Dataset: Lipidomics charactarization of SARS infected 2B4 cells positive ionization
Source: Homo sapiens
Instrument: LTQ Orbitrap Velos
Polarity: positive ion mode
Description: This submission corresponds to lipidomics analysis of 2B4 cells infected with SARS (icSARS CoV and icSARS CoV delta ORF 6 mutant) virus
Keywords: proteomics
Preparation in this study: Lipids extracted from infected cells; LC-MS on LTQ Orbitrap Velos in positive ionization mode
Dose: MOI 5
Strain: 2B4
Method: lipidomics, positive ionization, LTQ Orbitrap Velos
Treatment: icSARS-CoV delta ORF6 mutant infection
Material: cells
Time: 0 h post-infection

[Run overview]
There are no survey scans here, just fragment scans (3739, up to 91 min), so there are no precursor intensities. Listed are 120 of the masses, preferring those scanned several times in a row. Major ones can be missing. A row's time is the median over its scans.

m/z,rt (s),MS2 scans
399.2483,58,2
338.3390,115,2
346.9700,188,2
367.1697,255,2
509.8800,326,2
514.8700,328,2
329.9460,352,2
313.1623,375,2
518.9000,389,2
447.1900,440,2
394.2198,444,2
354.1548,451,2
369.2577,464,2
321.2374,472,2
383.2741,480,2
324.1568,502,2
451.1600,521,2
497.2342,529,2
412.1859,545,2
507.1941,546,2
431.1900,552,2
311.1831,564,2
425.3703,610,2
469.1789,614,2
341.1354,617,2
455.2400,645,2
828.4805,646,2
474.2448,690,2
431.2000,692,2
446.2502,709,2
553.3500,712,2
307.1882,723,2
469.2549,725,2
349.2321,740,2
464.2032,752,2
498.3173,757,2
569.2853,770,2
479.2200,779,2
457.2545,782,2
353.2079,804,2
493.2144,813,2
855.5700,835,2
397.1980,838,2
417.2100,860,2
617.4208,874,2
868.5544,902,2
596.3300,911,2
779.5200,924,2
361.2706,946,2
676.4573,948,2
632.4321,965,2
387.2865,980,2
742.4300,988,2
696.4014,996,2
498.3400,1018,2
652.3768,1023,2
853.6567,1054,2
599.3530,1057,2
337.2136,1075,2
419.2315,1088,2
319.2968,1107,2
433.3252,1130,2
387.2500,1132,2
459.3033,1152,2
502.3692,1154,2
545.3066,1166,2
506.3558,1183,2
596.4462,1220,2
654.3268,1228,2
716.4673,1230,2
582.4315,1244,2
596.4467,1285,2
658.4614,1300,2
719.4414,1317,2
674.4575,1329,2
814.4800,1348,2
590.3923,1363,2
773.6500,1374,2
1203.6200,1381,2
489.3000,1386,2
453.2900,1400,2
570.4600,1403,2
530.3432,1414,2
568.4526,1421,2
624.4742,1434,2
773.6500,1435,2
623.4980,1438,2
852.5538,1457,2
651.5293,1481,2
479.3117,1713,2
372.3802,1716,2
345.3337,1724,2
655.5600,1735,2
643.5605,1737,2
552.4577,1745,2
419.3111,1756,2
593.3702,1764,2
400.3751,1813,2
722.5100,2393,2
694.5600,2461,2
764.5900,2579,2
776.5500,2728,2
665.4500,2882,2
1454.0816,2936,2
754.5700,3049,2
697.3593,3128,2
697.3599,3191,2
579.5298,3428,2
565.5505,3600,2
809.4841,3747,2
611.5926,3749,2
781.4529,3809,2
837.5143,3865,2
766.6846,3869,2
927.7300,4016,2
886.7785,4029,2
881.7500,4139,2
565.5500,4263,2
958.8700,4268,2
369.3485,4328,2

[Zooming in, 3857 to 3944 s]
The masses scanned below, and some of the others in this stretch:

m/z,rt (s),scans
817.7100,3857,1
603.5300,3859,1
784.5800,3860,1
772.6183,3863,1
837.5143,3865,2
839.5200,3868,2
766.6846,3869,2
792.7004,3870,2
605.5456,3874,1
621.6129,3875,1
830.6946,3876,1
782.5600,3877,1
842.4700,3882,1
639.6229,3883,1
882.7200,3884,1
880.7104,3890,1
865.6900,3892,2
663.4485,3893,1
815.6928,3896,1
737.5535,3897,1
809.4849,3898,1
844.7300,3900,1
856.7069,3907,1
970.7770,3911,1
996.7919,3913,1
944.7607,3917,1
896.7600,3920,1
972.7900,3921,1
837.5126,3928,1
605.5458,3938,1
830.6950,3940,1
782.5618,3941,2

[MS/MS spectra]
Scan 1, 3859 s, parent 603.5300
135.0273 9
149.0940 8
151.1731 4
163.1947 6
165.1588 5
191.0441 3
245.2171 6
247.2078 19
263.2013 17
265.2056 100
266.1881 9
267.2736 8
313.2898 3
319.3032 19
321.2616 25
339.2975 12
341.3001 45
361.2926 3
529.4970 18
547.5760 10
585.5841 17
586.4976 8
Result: Ion formula probably C39H71O4+.

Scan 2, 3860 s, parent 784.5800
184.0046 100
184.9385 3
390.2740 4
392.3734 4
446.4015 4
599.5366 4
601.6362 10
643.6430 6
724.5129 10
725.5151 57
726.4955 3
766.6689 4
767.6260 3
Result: Ion formula probably C44H83NO8P+. This scan alone may not settle the call.

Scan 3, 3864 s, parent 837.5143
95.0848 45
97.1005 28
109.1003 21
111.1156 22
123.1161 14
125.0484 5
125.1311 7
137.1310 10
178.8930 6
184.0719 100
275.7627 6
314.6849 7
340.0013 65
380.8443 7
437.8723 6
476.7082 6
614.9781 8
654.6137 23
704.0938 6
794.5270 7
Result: By mass alone: 137.1310 C10H17+, 125.1311 C9H17+, 123.1161 C9H15+, 111.1156 C8H15+, 109.1003 C8H13+, 97.1005 C7H13+, 95.0848 C7H11+.

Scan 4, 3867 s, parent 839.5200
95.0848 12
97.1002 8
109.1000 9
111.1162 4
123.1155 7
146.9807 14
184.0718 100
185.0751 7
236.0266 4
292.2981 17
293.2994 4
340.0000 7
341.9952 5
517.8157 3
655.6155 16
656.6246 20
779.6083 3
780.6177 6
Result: By mass alone: 123.1155 C9H15+, 109.1000 C8H13+, 97.1002 C7H13+, 95.0848 C7H11+.

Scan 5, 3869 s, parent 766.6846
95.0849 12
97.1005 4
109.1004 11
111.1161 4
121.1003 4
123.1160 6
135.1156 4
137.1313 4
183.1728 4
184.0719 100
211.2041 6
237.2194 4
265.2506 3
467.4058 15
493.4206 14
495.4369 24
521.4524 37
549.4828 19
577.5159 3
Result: [M+NH4]+ of TG 44:1, C47H88O6 (rule-based lipid annotation).
Peak formulas, by exact mass: 549.4828 C35H65O4+ | 521.4524 C33H61O4+ | 495.4369 C31H59O4+ | 493.4206 C31H57O4+ | 467.4058 C29H55O4+ | 237.2194 C16H29O+ | 211.2041 C14H27O+ | 123.1160 C9H15+ | 121.1003 C9H13+ | 109.1004 C8H13+ | 97.1005 C7H13+ | 95.0849 C7H11+

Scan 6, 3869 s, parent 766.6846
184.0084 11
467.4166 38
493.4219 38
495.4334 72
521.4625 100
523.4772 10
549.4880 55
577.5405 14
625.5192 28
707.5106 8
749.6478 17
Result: Ion formula C47H92NO6+; adduct and structure open.

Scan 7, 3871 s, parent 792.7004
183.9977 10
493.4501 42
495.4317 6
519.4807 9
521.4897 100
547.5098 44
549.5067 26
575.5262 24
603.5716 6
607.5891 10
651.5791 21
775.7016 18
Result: Ion formula probably C49H94NO6+. This scan alone may not settle the call.
Peak formulas, by exact mass: 775.7016 C49H93NO5+• | 521.4897 C34H65O3+

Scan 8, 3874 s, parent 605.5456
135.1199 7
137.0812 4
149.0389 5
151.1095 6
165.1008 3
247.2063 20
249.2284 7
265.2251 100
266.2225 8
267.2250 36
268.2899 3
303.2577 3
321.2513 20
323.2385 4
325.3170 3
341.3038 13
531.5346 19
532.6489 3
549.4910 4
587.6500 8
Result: Ion formula probably C39H73O4+.

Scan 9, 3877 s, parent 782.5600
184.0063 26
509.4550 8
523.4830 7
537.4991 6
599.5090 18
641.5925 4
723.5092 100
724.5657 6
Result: Ion formula probably C44H81NO8P+. This scan alone may not settle the call. Some main peaks are unassigned, so the spectrum may be mixed.

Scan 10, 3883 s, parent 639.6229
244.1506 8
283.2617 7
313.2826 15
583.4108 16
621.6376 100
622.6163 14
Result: Ion formula probably C41H83O4+. This scan alone may not settle the call. Some main peaks are unassigned, so the spectrum may be mixed.

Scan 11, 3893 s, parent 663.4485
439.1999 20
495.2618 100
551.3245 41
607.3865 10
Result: C42H63O4P, seen as [M+H]+. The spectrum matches Tris(2,4-di-tert-butylphenyl)phosphate, CC(C)(C)c1ccc(OP(=O)(Oc2ccc(C(C)(C)C)cc2C(C)(C)C)Oc2ccc(C(C)(C)C)cc2C(C)(C)C)c(C(C)(C)C)c1 (MSI level 2). No standard was run, so an isomer is possible.
Peak formulas, by exact mass: 607.3865 C38H56O4P+ loss of C4H8 | 551.3245 C34H48O4P+ | 495.2618 C30H40O4P+ | 439.1999 C26H32O4P+

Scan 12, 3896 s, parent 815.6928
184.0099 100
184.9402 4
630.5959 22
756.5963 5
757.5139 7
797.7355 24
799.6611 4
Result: Ion formula probably C47H96N2O6P+.

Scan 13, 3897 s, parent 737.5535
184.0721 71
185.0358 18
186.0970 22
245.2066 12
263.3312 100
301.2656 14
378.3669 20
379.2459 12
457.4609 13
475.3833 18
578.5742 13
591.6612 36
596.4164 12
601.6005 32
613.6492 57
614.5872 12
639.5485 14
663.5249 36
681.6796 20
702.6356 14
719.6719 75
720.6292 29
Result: Ion formula probably C42H78N2O6P+.

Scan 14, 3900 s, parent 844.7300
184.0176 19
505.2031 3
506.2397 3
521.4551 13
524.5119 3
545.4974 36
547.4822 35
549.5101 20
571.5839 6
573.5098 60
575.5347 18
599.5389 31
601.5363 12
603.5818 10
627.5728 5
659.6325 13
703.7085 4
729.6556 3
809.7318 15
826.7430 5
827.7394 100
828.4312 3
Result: Ion formula probably C53H98NO6+. This scan alone may not settle the call.

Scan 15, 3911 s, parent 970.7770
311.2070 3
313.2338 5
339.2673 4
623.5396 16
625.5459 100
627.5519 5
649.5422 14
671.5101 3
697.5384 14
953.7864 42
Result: Ion formula probably C63H104NO6+. This scan alone may not settle the call.

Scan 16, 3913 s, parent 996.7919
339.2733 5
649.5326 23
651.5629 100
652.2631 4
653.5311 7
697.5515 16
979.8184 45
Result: Ion formula probably C65H106NO6+.

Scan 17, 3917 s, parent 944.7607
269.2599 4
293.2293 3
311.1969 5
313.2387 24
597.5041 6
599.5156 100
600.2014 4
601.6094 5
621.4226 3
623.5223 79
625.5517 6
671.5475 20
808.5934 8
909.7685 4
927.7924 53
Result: Ion formula probably C61H102NO6+.
Peak formulas, by exact mass: 625.5517 C42H73O3+ | 599.5156 C43H67O+ | 597.5041 C36H69O6+ | 313.2387 C21H31NO+•

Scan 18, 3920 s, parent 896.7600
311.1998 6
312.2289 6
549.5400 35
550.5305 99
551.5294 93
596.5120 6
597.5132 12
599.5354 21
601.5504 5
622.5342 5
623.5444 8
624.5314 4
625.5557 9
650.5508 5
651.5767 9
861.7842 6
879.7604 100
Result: Ion formula probably C57H102NO6+. This scan alone may not settle the call.
Peak formulas, by exact mass: 879.7604 C57H101NO5+• | 624.5314 C41H70NO3+ | 622.5342 C38H72NO5+ | 601.5504 C40H73O3+ | 599.5354 C40H71O3+ | 550.5305 C39H68N+ | 312.2289 C21H30NO+

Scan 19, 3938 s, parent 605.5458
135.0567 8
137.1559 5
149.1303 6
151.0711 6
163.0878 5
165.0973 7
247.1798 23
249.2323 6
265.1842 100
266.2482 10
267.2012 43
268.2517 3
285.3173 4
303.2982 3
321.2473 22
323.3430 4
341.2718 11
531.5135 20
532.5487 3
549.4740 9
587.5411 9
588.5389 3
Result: Ion formula C39H73O4+; adduct and structure open. This scan alone may not settle the call.

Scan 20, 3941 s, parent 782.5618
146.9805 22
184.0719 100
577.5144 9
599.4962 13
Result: Ion formula C42H82NNaO8P+; adduct and structure open.
Peak formulas, by exact mass: 599.4962 C37H68NaO4+ | 146.9805 C2H5NaO4P+

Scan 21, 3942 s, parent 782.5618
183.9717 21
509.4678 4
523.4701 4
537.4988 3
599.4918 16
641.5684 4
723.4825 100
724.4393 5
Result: Ion formula probably C42H82NNaO8P+.

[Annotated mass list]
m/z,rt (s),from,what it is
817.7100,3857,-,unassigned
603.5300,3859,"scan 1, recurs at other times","tentatively C39H71O4+ (perhaps background, or a peak's tail)"
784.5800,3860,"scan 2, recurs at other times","tentatively C44H83NO8P+ (perhaps background, or a peak's tail)"
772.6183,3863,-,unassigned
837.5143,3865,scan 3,unassigned
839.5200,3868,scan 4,unassigned
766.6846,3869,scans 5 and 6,"TG 44:1, C47H88O6 [M+NH4]+"
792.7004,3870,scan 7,tentatively C49H94NO6+
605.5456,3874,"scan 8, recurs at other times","tentatively C39H73O4+ (perhaps background, or a peak's tail)"
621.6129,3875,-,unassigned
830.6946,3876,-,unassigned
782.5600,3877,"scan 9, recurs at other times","tentatively C44H81NO8P+ (the spectrum may be mixed) (perhaps background, or a peak's tail)"
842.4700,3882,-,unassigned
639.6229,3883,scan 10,tentatively C41H83O4+ (the spectrum may be mixed)
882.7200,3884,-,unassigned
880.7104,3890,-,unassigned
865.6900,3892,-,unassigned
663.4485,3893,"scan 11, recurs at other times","putatively Tris(2,4-di-tert-butylphenyl)phosphate, C42H63O4P [M+H]+, usually a lab contaminant (perhaps background, or a peak's tail)"
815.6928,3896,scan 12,tentatively C47H96N2O6P+
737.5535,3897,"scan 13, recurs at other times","tentatively C42H78N2O6P+ (perhaps background, or a peak's tail)"
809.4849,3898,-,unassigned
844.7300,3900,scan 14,tentatively C53H98NO6+
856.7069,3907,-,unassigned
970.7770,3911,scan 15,tentatively C63H104NO6+
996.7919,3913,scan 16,tentatively C65H106NO6+
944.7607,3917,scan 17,tentatively C61H102NO6+
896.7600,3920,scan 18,tentatively C57H102NO6+
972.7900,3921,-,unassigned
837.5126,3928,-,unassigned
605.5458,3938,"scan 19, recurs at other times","probably C39H73O4+ (perhaps background, or a peak's tail)"
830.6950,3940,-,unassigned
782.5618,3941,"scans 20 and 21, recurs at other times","C42H82NNaO8P+ (perhaps background, or a peak's tail)"